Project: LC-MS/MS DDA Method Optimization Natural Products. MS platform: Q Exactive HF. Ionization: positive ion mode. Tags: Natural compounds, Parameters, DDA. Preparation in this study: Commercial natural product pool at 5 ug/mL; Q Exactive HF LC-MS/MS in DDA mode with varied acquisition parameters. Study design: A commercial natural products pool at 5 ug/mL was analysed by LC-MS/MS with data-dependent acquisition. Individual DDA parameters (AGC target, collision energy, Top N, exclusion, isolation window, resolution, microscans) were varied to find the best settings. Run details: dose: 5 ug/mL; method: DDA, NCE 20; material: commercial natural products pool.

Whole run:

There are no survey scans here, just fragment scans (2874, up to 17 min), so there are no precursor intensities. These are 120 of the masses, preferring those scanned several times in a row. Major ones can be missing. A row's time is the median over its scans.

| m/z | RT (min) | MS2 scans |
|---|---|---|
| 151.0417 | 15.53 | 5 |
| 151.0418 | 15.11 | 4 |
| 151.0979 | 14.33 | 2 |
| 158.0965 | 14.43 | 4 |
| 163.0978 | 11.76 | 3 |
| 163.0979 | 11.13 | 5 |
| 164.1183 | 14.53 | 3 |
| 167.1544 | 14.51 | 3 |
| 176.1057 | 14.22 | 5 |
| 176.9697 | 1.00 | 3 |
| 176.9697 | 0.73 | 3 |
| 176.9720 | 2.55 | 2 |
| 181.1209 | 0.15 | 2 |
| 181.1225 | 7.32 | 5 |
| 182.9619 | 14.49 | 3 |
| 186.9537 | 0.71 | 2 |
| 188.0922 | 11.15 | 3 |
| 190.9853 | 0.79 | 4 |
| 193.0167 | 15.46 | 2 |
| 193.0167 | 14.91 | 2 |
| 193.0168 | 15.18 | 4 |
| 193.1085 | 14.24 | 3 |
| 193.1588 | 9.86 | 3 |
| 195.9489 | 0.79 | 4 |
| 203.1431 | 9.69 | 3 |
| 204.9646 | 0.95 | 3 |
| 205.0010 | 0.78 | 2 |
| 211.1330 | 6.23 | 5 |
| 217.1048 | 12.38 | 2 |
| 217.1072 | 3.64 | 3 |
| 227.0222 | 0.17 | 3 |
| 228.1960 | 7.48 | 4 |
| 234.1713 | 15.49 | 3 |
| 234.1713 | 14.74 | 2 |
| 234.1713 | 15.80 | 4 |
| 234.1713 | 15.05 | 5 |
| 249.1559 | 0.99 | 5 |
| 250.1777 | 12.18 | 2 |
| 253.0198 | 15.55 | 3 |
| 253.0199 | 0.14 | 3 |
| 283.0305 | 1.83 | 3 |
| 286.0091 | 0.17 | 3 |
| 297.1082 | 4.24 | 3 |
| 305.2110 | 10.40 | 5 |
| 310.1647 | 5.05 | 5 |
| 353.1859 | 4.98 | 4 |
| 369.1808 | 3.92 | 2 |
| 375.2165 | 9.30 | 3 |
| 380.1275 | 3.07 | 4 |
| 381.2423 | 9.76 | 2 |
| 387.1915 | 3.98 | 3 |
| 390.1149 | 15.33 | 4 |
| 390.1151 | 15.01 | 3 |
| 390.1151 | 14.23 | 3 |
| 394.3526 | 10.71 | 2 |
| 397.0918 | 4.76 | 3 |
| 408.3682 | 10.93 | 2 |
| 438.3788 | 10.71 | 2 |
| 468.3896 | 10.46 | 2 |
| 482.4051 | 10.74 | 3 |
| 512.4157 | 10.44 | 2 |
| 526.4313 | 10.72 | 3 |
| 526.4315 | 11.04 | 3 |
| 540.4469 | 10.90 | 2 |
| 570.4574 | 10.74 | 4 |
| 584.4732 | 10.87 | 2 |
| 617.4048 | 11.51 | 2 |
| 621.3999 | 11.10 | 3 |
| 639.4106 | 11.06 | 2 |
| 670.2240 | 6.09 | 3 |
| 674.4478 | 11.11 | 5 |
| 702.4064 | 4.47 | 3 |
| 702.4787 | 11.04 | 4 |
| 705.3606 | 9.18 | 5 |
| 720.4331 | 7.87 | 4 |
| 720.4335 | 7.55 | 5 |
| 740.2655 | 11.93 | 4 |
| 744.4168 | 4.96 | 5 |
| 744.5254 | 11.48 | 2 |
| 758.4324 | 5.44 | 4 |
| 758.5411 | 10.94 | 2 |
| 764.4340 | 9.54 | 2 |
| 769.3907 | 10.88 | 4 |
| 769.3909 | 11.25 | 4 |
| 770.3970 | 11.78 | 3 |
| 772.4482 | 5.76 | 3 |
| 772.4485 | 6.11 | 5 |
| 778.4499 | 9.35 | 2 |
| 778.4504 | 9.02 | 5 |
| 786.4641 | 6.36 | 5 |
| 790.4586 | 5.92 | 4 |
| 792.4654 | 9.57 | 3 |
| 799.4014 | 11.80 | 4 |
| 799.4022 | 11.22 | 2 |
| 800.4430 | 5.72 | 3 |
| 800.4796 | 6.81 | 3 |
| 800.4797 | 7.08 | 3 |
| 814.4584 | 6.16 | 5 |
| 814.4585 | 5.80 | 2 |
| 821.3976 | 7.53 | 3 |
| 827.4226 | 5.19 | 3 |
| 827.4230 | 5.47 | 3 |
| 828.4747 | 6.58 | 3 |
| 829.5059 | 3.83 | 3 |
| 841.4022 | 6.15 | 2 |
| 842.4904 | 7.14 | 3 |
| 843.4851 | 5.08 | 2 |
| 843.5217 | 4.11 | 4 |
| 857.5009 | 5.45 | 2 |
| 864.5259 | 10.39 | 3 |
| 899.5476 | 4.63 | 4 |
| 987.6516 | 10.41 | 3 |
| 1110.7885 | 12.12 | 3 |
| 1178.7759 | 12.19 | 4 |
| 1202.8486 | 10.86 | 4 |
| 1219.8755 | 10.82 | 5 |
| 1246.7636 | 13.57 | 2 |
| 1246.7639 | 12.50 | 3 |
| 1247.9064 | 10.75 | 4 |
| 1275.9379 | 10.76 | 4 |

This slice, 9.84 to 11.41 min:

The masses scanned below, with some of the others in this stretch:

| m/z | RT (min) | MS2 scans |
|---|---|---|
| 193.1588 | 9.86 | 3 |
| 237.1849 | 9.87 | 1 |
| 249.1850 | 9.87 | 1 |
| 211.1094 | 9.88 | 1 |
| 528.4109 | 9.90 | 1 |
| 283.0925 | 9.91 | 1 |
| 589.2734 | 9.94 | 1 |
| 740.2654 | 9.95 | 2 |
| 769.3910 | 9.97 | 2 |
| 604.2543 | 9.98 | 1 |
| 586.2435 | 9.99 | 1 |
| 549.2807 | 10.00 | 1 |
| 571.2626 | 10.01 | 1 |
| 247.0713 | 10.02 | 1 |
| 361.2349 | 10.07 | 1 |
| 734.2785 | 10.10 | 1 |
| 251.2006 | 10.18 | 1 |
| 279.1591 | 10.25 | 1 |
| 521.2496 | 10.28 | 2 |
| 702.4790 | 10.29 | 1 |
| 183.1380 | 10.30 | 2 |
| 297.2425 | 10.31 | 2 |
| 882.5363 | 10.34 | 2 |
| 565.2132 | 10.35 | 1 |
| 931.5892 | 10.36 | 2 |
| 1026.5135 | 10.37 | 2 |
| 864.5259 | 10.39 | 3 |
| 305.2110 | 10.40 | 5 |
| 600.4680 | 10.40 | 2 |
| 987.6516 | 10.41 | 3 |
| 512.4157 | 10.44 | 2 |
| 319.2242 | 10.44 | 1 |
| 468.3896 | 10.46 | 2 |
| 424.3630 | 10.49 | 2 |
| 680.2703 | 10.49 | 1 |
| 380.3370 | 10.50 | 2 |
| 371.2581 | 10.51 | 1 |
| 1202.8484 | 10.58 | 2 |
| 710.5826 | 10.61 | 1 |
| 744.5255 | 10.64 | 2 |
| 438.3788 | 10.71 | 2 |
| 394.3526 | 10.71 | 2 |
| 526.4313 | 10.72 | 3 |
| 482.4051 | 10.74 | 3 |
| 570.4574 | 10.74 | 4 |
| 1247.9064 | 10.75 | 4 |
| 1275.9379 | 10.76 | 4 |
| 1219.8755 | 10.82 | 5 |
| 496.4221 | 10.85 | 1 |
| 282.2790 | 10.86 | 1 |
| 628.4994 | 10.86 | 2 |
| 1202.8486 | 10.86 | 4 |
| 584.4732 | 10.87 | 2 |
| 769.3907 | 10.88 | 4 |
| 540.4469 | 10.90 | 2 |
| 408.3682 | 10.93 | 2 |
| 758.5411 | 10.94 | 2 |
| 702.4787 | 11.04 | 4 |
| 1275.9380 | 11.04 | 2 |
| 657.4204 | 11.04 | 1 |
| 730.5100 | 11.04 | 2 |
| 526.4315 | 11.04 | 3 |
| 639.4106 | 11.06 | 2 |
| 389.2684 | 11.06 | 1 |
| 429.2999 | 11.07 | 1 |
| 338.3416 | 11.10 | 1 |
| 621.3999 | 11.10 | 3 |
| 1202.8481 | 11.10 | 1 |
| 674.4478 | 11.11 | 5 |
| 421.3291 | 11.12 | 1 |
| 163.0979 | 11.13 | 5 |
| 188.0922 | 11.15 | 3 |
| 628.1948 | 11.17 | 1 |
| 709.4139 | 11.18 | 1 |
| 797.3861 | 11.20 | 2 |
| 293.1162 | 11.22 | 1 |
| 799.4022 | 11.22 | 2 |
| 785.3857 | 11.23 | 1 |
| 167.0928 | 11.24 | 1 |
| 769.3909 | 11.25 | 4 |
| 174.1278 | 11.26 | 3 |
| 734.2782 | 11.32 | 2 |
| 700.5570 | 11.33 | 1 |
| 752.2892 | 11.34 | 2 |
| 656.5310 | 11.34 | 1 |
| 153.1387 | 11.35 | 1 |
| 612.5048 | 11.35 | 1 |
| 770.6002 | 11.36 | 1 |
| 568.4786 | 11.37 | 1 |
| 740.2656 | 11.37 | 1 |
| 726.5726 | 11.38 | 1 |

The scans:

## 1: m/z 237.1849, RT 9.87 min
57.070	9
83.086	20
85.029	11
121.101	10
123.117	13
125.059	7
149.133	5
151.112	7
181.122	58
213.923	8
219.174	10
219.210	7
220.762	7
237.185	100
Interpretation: Likely formula C15H24O2 ([M+H]+, ion C15H25O2+). Confidence 0.74.
Peak assignments: 57.070 = C4H9+ | 83.086 = C6H11+ | 85.029 = C4H5O2+ | 121.101 = C9H13+ | 123.117 = C9H15+ | 125.059 = C7H9O2+ | 149.133 = C11H17+ (C4H8O2 lost) | 151.112 = C10H15O+ (C5H10O lost) | 181.122 = C11H17O2+ (C4H8 lost) | 219.174 = C15H23O+ (H2O lost) | 237.185 = C15H25O2+ (precursor)

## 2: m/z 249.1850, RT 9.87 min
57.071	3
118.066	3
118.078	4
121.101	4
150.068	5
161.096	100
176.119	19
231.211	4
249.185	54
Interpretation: Likely formula C16H24O2 ([M+H]+, ion C16H25O2+). Confidence 0.75.
Peak assignments: 161.096 = C11H13O+ (C5H12O lost) | 176.119 = C12H16O+• | 249.185 = C16H25O2+ (precursor)

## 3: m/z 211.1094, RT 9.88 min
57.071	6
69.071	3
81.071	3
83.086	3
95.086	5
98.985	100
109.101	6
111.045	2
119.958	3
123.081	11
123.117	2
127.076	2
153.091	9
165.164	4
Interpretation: Ion formula probably C8H20O4P+. Confidence 0.73.
Peak assignments: 57.071 = C4H9+ | 95.086 = C7H11+ | 98.985 = H4O4P+ | 109.101 = C8H13+ | 123.081 = C8H11O+

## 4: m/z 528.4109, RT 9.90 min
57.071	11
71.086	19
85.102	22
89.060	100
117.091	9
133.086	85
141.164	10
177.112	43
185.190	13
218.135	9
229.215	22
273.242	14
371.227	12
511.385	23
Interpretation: [M+NH4]+ of C26H54O9; a weak lead is CCCCCCCCCCOCCOCCOCCOCCOCCOCCOCCOCCO or something close to it. Confidence 0.58. Class: Organooxygen compounds.
Peak assignments: 57.071 = C4H9+ | 71.086 = C5H11+ | 85.102 = C6H13+ | 89.060 = C4H9O2+ | 117.091 = C6H13O2+ | 133.086 = C6H13O3+ | 141.164 = C10H21+ | 177.112 = C8H17O4+ | 185.190 = C12H25O+ | 273.242 = C16H33O3+ | 511.385 = C26H55O9+ (NH3 lost)

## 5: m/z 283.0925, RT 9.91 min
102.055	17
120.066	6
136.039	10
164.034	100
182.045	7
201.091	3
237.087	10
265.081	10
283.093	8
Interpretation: [M+H]+ of C12H14N2O6; a weak lead is N-(3-formamido-2-hydroxybenzoyl)-l-threonine, CC(O)C(NC(=O)c1cccc(NC=O)c1O)C(=O)O or something close to it. Confidence 0.51. Class: Benzene and substituted derivatives.
Peak assignments: 102.055 = C4H8NO2+ | 120.066 = C4H10NO3+ | 136.039 = C7H6NO2+ | 164.034 = C8H6NO3+ | 182.045 = C8H8NO4+ | 237.087 = C11H13N2O4+ (CH2O2 lost) | 265.081 = C12H13N2O5+ (H2O lost) | 283.093 = C12H15N2O6+ (precursor)
Structure candidates for C12H14N2O6 [M+H]+, most likely first: N-(3-formamido-2-hydroxybenzoyl)-l-threonine, CC(O)C(NC(=O)c1cccc(NC=O)c1O)C(=O)O 0.29 | COC(=O)C(CO)NC(=O)c1cccc(NC=O)c1O 0.11 | CC(OC(=O)c1cccc(NC=O)c1O)C(N)C(=O)O (in silico) 0.04 | other 0.56

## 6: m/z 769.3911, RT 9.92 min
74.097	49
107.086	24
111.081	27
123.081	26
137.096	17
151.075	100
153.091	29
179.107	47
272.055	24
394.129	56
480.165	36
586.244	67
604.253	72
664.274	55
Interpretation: Likely formula C41H56N2O12 ([M+H]+, ion C41H57N2O12+). A better scan would help confirm this. Confidence 0.80.
Peak assignments: 74.097 = C4H12N+ | 107.086 = C8H11+ | 111.081 = C7H11O+ | 123.081 = C8H11O+ | 137.096 = C9H13O+ | 151.075 = C9H11O2+ | 153.091 = C9H13O2+ | 179.107 = C11H15O2+ | 272.055 = C14H10NO5+ | 394.129 = C22H20NO6+ | 480.165 = C26H26NO8+ | 604.253 = C31H40O12+•
Structure candidates for C41H56N2O12 [M+H]+, most likely first: CCN(CC)C(=O)COc1cc2c(O)c3c(O)c(C)c4c(c13)C(=O)C(C)(OC=CC(OC)C(C)C(O)C(C)C(O)C(C)C(O)C(C)C=CC=C(C)C(=O)N2)O4 0.21 | CCCNCc1c2c(O)c3c(O)c(C)c4c(c3c1O)C(=O)C(C)(OC=CC(OC)C(C)C(OC(C)=O)C(C)C(O)C(C)C(O)C(C)C=CC=C(C)C(=O)N2)O4 0.05 | other 0.74

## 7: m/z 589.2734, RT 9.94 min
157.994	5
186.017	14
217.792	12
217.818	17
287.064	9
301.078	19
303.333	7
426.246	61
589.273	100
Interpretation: Ion formula probably C28H42N2NaO10+. This ion alone may not settle the call. Confidence 0.89.
Peak assignments: 186.017 = C8H5NNaO3+ | 287.064 = C12H12N2NaO5+ | 426.246 = C20H37NNaO7+ | 589.273 = C28H42N2NaO10+ (precursor)

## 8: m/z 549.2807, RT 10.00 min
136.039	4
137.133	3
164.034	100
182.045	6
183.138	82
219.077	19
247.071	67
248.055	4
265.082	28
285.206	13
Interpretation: [M+H]+ of C28H40N2O9; a weak lead is Antimycin A, CCCCCCC1C(=O)OC(C)C(NC(=O)c2cccc(NC=O)c2O)C(=O)OC(C)C1OC(=O)CC(C)C or something close to it. Confidence 0.67. Class: Benzene and substituted derivatives.
Peak assignments: 164.034 = C8H6NO3+ | 182.045 = C8H8NO4+ | 183.138 = C11H19O2+ | 219.077 = C11H11N2O3+ | 247.071 = C12H11N2O4+ | 248.055 = C12H10NO5+ | 265.082 = C12H13N2O5+ | 285.206 = C16H29O4+

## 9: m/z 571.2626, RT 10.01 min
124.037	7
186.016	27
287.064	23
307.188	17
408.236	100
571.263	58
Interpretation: Elutes with scan 8, and the two masses fit one molecule, C28H40N2O9, as [M+H]+ there and [M+Na]+ here. [M+Na]+ of C28H40N2O9; probably Antimycin A, CCCCCCC1C(=O)OC(C)C(NC(=O)c2cccc(NC=O)c2O)C(=O)OC(C)C1OC(=O)CC(C)C or a near isomer. Confidence 0.90. Class: Benzene and substituted derivatives.
Peak assignments: 124.037 = C4H7NNaO2+ | 186.016 = C8H5NNaO3+ | 287.064 = C12H12N2NaO5+ | 307.188 = C16H28NaO4+ | 408.236 = C20H35NNaO6+ | 571.263 = C28H40N2NaO9+ (precursor)
Structure candidates for C28H40N2O9 [M+Na]+, most likely first: Antimycin A, CCCCCCC1C(=O)OC(C)C(NC(=O)c2cccc(NC=O)c2O)C(=O)OC(C)C1OC(=O)CC(C)C 0.35 | Antimycin A1a, CCCCCCC1C(=O)OC(C)C(NC(=O)c2cccc(NC=O)c2O)C(=O)OC(C)C1OC(=O)C(C)CC 0.16 | CCCCCCC(=O)OC1C(C)OC(=O)C(NC(=O)c2cccc(NC=O)c2O)C(C)OC(=O)C1CCCC 0.10 | Antimycin A13, CCCCC1C(=O)OC(C)C(NC(=O)c2cccc(NC=O)c2O)C(=O)OC(C)C1OC(=O)CCC(C)CC 0.07 | other 0.32

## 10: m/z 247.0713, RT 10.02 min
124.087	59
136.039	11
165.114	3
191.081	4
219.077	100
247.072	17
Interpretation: Ion formula probably C12H11N2O4+. Confidence 0.53.
Peak assignments: 136.039 = C7H6NO2+ | 219.077 = C11H11N2O3+ (CO lost) | 247.072 = C12H11N2O4+ (precursor)

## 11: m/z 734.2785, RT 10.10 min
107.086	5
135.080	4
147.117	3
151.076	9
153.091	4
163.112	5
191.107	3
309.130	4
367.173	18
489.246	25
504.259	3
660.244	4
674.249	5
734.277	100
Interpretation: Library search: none. No confident formula. By mass alone: 163.112 C11H15O+, 151.076 C9H11O2+, 147.117 C11H15+, 135.080 C9H11O+, 107.086 C8H11+.

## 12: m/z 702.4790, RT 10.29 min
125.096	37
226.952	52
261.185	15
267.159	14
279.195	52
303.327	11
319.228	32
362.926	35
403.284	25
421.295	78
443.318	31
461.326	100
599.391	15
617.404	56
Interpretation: The ion is C37H68NO11+. Confidence 1.00. Class: Fatty Acyls.
Peak assignments: 125.096 = C8H13O+ | 261.185 = C17H25O2+ | 267.159 = C15H23O4+ | 279.195 = C17H27O3+ | 319.228 = C20H31O3+ | 421.295 = C25H41O5+ | 617.404 = C36H57O8+

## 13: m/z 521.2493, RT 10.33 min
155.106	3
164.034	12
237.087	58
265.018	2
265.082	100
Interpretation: Neutral formula C26H36N2O9 ([M+H]+); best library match Antimycin A3, SMILES CCCCC1C(=O)OC(C)C(NC(=O)c2cccc(NC=O)c2O)C(=O)OC(C)C1OC(=O)CC(C)C. (Benzene and substituted derivatives).
Peak assignments: 155.106 = C9H15O2+ | 164.034 = C8H6NO3+ from *C(=O)c1cccc(NC=O)c1O | 237.087 = C11H13N2O4+ | 265.082 = C12H13N2O5+

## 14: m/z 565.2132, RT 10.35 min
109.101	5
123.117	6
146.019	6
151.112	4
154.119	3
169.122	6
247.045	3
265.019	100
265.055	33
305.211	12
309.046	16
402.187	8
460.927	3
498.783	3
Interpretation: Comes out with scan 13, and together they fit one molecule, C26H36N2O9, as [M+H]+ there and [M+2Na-H]+ here. Going by this scan only: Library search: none. No confident formula. By mass alone: 169.122 C10H17O2+, 123.117 C9H15+.

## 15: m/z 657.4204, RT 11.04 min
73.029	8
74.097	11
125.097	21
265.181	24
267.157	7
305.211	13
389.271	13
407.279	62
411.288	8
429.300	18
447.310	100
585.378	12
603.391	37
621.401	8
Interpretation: Likely formula C35H60O11 ([M+H]+, ion C35H61O11+). Confidence 0.93. Class: Fatty Acyls.
Peak assignments: 73.029 = C3H5O2+ | 125.097 = C8H13O+ | 265.181 = C16H25O3+ | 305.211 = C19H29O3+ | 407.279 = C24H39O5+ | 447.310 = C27H43O5+ | 585.378 = C35H53O7+ | 603.391 = C35H55O8+ (3 H2O lost) | 621.401 = C35H57O9+ (2 H2O lost)
Structure candidates for C35H60O11 [M+H]+, most likely first: Monensin B, COC(C(C)C(=O)O)C(C)C1OC2(CCC(C)(C3CCC(C)(C4OC(C5OC(O)(CO)C(C)CC5C)CC4C)O3)O2)CC(O)C1C 0.44 | other 0.56

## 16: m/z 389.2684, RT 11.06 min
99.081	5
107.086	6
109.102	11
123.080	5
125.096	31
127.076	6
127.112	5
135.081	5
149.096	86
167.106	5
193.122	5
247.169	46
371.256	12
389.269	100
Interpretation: Ion formula probably C24H37O4+. Confidence 0.82.
Peak assignments: 99.081 = C6H11O+ | 107.086 = C8H11+ | 109.102 = C8H13+ | 123.080 = C8H11O+ | 125.096 = C8H13O+ | 127.076 = C7H11O2+ | 127.112 = C8H15O+ | 135.081 = C9H11O+ | 149.096 = C10H13O+ | 167.106 = C10H15O2+ | 193.122 = C12H17O2+ | 247.169 = C16H23O2+ | 389.269 = C24H37O4+ (precursor)

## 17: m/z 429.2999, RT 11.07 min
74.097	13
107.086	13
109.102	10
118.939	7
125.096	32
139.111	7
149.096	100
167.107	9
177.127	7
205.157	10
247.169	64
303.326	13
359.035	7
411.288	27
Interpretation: The ion is C27H41O4+. Confidence 0.98.
Peak assignments: 107.086 = C8H11+ | 109.102 = C8H13+ | 125.096 = C8H13O+ | 139.111 = C9H15O+ | 149.096 = C10H13O+ | 167.107 = C10H15O2+ | 177.127 = C12H17O+ | 247.169 = C16H23O2+

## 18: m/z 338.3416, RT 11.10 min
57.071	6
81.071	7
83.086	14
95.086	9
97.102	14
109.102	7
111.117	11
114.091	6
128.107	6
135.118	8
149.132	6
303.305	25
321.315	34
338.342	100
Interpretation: Likely formula C22H43NO ([M+H]+, ion C22H44NO+). Confidence 1.00. Class: Fatty Acyls.
Peak assignments: 57.071 = C4H9+ | 81.071 = C6H9+ | 83.086 = C6H11+ | 95.086 = C7H11+ | 97.102 = C7H13+ | 109.102 = C8H13+ | 111.117 = C8H15+ | 114.091 = C6H12NO+ | 128.107 = C7H14NO+ | 135.118 = C10H15+ | 149.132 = C11H17+ | 303.305 = C22H39+ (H2O + NH3 lost) | 321.315 = C22H41O+ (NH3 lost) | 338.342 = C22H44NO+ (precursor)

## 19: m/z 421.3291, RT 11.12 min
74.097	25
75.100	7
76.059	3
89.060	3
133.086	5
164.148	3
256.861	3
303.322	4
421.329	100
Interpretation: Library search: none. No confident formula. By mass alone: 133.086 C6H13O3+, 89.060 C4H9O2+. Commonly read as 133.086 (polyethylene glycol unit), though other structures fit.

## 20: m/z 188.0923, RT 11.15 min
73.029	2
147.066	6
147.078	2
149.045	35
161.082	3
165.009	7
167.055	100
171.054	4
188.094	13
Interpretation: Likely siloxane background ion. Confidence 0.95.

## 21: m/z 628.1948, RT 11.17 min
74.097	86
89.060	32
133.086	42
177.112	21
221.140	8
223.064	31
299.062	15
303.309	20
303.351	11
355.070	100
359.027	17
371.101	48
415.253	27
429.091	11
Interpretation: Likely siloxane background ion. A better scan would help confirm this. Confidence 0.93.

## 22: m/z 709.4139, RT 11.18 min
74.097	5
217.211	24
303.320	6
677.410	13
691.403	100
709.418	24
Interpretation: Ion formula probably C36H62NaO12+. A better scan would help confirm this. Confidence 0.72.
Peak assignments: 691.403 = C36H60NaO11+ (H2O lost) | 709.418 = C36H62NaO12+ (precursor)

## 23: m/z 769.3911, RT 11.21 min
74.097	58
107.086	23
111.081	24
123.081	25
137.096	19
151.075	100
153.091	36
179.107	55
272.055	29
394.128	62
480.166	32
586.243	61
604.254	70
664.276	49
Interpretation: Likely formula C41H56N2O12 ([M+H]+, ion C41H57N2O12+). A better scan would help confirm this. Confidence 0.80.
Peak assignments: 74.097 = C4H12N+ | 107.086 = C8H11+ | 111.081 = C7H11O+ | 123.081 = C8H11O+ | 137.096 = C9H13O+ | 151.075 = C9H11O2+ | 153.091 = C9H13O2+ | 179.107 = C11H15O2+ | 272.055 = C14H10NO5+ | 394.128 = C22H20NO6+ | 480.166 = C26H26NO8+
Structure candidates for C41H56N2O12 [M+H]+, most likely first: CCN(CC)C(=O)COc1cc2c(O)c3c(O)c(C)c4c(c13)C(=O)C(C)(OC=CC(OC)C(C)C(O)C(C)C(O)C(C)C(O)C(C)C=CC=C(C)C(=O)N2)O4 0.21 | CCCNCc1c2c(O)c3c(O)c(C)c4c(c3c1O)C(=O)C(C)(OC=CC(OC)C(C)C(OC(C)=O)C(C)C(O)C(C)C(O)C(C)C=CC=C(C)C(=O)N2)O4 0.05 | other 0.74

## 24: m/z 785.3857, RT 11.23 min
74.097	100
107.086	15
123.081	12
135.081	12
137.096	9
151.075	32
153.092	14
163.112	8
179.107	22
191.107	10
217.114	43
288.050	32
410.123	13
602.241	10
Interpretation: Ion formula probably C41H57N2O13+. A better scan would help confirm this. Confidence 0.70.
Peak assignments: 74.097 = C4H12N+ | 107.086 = C8H11+ | 123.081 = C8H11O+ | 135.081 = C9H11O+ | 137.096 = C9H13O+ | 151.075 = C9H11O2+ | 153.092 = C9H13O2+ | 163.112 = C11H15O+ | 179.107 = C11H15O2+ | 191.107 = C12H15O2+ | 288.050 = C14H10NO6+ | 410.123 = C22H20NO7+

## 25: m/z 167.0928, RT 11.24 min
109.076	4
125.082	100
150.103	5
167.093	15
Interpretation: The ion is C7H11N4O+. Confidence 0.98. Class: Organonitrogen compounds.
Peak assignments: 125.082 = C5H9N4+ (C2H2O lost) | 167.093 = C7H11N4O+ (precursor)

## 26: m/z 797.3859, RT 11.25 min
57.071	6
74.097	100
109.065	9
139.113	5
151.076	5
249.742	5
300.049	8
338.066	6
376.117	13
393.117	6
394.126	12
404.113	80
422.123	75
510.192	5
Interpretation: Likely formula C42H56N2O13 ([M+H]+, ion C42H57N2O13+). A better scan would help confirm this. Confidence 0.72.
Peak assignments: 57.071 = C4H9+ | 74.097 = C4H12N+ | 109.065 = C7H9O+ | 151.076 = C9H11O2+ | 338.066 = C18H12NO6+ | 376.117 = C22H18NO5+ | 394.126 = C19H22O9+• | 404.113 = C23H18NO6+ | 422.123 = C23H20NO7+

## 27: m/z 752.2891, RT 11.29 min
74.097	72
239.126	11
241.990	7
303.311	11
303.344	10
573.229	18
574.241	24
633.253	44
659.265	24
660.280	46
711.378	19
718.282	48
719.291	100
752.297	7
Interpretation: The ion is C37H47NNaO14+. A better scan would help confirm this.

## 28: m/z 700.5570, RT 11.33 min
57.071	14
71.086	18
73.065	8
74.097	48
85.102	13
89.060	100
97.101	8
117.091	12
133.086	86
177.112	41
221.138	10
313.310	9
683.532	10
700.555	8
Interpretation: The ion is C36H78NO11+. Confidence 0.97. Class: Organooxygen compounds.
Peak assignments: 57.071 = C4H9+ | 71.086 = C5H11+ | 73.065 = C4H9O+ | 85.102 = C6H13+ | 89.060 = C4H9O2+ | 97.101 = C7H13+ | 117.091 = C6H13O2+ | 133.086 = C6H13O3+ | 177.112 = C8H17O4+ | 221.138 = C10H21O5+ | 313.310 = C20H41O2+ | 683.532 = C36H75O11+ (NH3 lost) | 700.555 = C36H78NO11+ (precursor)

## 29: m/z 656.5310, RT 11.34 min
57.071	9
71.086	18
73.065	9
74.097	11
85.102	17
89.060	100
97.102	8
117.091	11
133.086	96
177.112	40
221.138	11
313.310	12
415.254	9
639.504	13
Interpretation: The ion is C34H74NO10+. Confidence 1.00. Class: Organooxygen compounds.
Peak assignments: 57.071 = C4H9+ | 71.086 = C5H11+ | 73.065 = C4H9O+ | 85.102 = C6H13+ | 97.102 = C7H13+ | 117.091 = C6H13O2+ | 313.310 = C20H41O2+ | 415.254 = C18H39O10+ | 639.504 = C34H71O10+ (NH3 lost)

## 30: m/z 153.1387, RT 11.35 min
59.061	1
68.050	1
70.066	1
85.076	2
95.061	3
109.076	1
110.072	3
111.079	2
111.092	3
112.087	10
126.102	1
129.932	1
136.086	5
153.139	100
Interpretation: The ion is C9H17N2+.

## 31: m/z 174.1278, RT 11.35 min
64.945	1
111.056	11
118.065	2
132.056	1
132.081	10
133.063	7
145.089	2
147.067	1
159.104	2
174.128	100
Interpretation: Ion formula probably C12H16N+.

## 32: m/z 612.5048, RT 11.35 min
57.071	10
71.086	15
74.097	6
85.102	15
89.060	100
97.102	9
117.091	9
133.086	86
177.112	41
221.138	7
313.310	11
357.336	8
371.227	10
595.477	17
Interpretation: [M+NH4]+ of C32H66O9; a weak lead is CCCCCCCCCCCCCCCCOCCOCCOCCOCCOCCOCCOCCOCCO or something close to it. Confidence 0.53. Class: Organooxygen compounds.
Peak assignments: 57.071 = C4H9+ | 71.086 = C5H11+ | 85.102 = C6H13+ | 97.102 = C7H13+ | 117.091 = C6H13O2+ | 313.310 = C20H41O2+ | 371.227 = C16H35O9+ | 595.477 = C32H67O9+ (NH3 lost)

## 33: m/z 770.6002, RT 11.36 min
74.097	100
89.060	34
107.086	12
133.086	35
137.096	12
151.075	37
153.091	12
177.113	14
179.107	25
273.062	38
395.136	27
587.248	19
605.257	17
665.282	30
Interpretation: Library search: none. No confident formula. By mass alone: 151.075 C9H11O2+, 137.096 C9H13O+, 133.086 C6H13O3+. Commonly read as 133.086 (polyethylene glycol unit), though other structures fit.

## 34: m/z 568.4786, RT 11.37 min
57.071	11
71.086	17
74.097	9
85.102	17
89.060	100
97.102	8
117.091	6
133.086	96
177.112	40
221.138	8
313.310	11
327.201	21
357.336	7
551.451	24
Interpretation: The ion is C30H66NO8+. Confidence 1.00. Class: Organooxygen compounds.
Peak assignments: 57.071 = C4H9+ | 71.086 = C5H11+ | 85.102 = C6H13+ | 97.102 = C7H13+ | 117.091 = C6H13O2+ | 327.201 = C14H31O8+ | 551.451 = C30H63O8+ (NH3 lost)

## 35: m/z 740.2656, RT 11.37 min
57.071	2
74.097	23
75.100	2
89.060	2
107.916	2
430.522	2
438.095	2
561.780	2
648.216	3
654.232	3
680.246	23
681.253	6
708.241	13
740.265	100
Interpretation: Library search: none. No confident formula. Neutral losses: CH4O to 708.241, C2H4O2 to 680.246.

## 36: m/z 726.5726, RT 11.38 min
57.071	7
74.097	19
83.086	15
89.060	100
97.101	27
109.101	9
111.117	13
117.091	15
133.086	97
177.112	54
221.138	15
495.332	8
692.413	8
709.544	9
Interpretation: [M+NH4]+ of C38H76O11; a weak lead is CCCCCCCCC=CCCCCCCCCOCCOCCOCCOCCOCCOCCOCCOCCOCCOCCO or something close to it. Confidence 0.58.
Peak assignments: 57.071 = C4H9+ | 83.086 = C6H11+ | 97.101 = C7H13+ | 109.101 = C8H13+ | 111.117 = C8H15+ | 117.091 = C6H13O2+

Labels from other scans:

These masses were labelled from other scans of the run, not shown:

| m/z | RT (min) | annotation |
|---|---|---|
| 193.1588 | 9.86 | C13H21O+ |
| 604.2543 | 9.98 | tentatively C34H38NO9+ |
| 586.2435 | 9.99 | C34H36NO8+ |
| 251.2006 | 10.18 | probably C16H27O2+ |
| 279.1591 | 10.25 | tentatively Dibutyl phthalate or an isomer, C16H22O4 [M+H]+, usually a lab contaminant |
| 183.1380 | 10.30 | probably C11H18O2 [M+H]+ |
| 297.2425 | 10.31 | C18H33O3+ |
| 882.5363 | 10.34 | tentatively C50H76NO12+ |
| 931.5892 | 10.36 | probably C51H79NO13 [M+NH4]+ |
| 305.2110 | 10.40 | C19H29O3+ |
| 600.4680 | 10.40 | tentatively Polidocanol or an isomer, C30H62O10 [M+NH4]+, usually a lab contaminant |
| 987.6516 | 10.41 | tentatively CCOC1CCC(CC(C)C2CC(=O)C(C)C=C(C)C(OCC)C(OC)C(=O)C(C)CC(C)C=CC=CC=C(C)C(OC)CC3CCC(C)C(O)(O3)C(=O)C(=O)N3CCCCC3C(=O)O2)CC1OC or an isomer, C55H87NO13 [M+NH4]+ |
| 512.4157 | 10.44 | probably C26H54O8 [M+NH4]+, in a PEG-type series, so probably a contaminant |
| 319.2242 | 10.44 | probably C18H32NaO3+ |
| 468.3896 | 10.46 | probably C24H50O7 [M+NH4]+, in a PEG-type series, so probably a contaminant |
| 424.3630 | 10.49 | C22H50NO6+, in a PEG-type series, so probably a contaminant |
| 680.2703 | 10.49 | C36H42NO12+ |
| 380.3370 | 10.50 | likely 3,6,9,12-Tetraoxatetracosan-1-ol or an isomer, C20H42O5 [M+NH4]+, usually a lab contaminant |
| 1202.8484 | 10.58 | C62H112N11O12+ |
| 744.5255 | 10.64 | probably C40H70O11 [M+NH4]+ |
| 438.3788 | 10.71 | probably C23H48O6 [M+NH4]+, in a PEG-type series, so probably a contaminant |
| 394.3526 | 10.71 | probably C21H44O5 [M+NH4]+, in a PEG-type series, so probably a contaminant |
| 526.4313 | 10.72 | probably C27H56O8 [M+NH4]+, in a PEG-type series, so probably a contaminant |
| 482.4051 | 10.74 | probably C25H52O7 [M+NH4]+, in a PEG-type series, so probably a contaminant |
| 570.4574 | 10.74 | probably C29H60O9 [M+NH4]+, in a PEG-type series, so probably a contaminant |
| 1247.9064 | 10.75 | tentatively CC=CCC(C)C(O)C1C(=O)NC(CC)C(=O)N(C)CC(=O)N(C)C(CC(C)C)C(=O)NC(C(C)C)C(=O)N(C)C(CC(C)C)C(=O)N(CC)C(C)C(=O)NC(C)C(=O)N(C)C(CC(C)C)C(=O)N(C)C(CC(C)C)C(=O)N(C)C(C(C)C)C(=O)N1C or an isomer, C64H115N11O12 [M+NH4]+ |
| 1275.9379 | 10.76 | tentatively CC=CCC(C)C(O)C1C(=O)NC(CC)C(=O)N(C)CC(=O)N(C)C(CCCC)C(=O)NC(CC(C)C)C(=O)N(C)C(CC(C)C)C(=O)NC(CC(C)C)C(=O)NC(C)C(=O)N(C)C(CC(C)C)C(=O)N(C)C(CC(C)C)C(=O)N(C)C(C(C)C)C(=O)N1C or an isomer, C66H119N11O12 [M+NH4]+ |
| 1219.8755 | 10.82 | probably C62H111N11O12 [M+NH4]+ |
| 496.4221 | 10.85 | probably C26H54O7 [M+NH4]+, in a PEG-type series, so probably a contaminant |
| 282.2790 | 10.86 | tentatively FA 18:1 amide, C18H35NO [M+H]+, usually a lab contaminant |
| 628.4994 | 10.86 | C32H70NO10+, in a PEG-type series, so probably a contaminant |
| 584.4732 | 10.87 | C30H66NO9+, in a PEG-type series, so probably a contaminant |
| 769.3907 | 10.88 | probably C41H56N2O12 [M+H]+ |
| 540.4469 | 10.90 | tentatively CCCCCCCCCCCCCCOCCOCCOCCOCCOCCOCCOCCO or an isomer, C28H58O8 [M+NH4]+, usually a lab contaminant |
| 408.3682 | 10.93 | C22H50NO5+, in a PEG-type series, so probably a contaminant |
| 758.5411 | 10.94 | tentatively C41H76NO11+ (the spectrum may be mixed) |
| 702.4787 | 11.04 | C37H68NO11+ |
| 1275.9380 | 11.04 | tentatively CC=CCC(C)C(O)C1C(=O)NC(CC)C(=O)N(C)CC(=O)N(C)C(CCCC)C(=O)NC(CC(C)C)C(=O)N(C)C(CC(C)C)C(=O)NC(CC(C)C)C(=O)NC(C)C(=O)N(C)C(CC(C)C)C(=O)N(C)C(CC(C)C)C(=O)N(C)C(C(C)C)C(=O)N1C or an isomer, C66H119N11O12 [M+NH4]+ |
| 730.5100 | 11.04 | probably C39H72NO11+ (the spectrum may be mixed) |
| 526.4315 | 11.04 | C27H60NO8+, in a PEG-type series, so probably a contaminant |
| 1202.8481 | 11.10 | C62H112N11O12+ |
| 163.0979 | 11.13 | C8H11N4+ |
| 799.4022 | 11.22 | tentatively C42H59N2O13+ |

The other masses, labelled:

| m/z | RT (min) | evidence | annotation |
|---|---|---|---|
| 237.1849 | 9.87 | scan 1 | probably C15H24O2 [M+H]+ |
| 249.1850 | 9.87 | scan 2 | probably C16H24O2 [M+H]+ |
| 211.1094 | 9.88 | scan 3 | tentatively C8H20O4P+ |
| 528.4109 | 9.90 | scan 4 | tentatively CCCCCCCCCCOCCOCCOCCOCCOCCOCCOCCOCCO or an isomer, C26H54O9 [M+NH4]+, usually a lab contaminant |
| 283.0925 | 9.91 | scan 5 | tentatively N-(3-formamido-2-hydroxybenzoyl)-l-threonine or an isomer, C12H14N2O6 [M+H]+ |
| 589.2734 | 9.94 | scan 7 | tentatively C28H42N2NaO10+ |
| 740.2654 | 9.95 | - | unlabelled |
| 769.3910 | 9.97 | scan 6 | probably C41H56N2O12 [M+H]+ |
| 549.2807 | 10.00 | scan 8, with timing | probably [M+H]+ of the molecule that gives 571.2626 (likely Antimycin A or an isomer) |
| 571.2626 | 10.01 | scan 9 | likely Antimycin A or an isomer, C28H40N2O9 [M+Na]+ |
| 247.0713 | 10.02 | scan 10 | tentatively C12H11N2O4+ |
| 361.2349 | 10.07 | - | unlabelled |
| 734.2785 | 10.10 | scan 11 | unlabelled |
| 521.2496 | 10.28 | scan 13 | putatively Antimycin A3, C26H36N2O9 [M+H]+ |
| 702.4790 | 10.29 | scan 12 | C37H68NO11+ |
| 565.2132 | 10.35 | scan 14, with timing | probably [M+2Na-H]+ of the molecule that gives 521.2496 (putatively Antimycin A3) |
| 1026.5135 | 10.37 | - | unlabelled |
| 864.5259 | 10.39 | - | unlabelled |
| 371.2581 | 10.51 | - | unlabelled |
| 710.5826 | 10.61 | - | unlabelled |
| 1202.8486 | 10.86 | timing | probably [M+H]+ of the molecule that gives 1219.8755 (C62H111N11O12) |
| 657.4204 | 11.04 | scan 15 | probably C35H60O11 [M+H]+ |
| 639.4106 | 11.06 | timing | probably [M+H-H2O]+ of the molecule that gives 657.4204 (C35H60O11) |
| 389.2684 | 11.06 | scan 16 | tentatively C24H37O4+ |
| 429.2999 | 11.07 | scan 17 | C27H41O4+ |
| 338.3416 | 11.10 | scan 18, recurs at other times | probably C22H43NO [M+H]+ (perhaps background, or a peak's tail) |
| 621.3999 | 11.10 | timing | probably [M+H-2H2O]+ of the molecule that gives 657.4204 (C35H60O11) |
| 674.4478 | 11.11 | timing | probably [M+NH4]+ of the molecule that gives 657.4204 (C35H60O11) |
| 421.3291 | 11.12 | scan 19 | unlabelled |
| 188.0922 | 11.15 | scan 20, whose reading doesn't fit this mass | unlabelled |
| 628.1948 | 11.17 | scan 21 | probably a siloxane background ion |
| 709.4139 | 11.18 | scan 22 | tentatively C36H62NaO12+ |
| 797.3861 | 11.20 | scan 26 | probably C42H56N2O13 [M+H]+ |
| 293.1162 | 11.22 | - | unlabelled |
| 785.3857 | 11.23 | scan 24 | tentatively C41H57N2O13+ |
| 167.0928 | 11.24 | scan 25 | C7H11N4O+ |
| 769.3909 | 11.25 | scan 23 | probably C41H56N2O12 [M+H]+ |
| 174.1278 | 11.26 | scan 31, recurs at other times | tentatively C12H16N+ (perhaps background, or a peak's tail) |
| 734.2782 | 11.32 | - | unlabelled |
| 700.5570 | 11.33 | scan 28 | C36H78NO11+, in a PEG-type series, so probably a contaminant |
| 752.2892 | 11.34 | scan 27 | probably C37H47NNaO14+ |
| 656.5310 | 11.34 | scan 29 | C34H74NO10+, in a PEG-type series, so probably a contaminant |
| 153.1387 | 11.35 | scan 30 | probably C9H17N2+ |
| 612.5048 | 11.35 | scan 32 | tentatively CCCCCCCCCCCCCCCCOCCOCCOCCOCCOCCOCCOCCOCCO or an isomer, C32H66O9 [M+NH4]+, usually a lab contaminant |
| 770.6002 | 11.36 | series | likely a PEG-type polymer or detergent, in a series 44.026 Da apart in neutral mass |
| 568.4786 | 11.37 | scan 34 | C30H66NO8+, in a PEG-type series, so probably a contaminant |
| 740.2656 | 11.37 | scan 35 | unlabelled |
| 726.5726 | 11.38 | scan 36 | tentatively CCCCCCCCC=CCCCCCCCCOCCOCCOCCOCCOCCOCCOCCOCCOCCOCCO or an isomer, C38H76O11 [M+NH4]+, usually a lab contaminant |

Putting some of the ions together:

- At 10.01 min, 2 masses probably come from one molecule, likely Antimycin A or an isomer (C28H40N2O9): 571.2626 [M+Na]+ and 549.2807 [M+H]+.
- At 10.28 min, 2 masses probably come from one molecule, putatively Antimycin A3 (C26H36N2O9): 521.2496 [M+H]+ and 565.2132 [M+2Na-H]+.
- At 10.82 min, 2 masses probably come from one molecule, C62H111N11O12: 1219.8755 [M+NH4]+ and 1202.8486 [M+H]+.
- At 11.04 min, 4 masses probably come from one molecule, C35H60O11: 657.4204 [M+H]+, 674.4478 [M+NH4]+, 639.4106 [M+H-H2O]+ and 621.3999 [M+H-2H2O]+.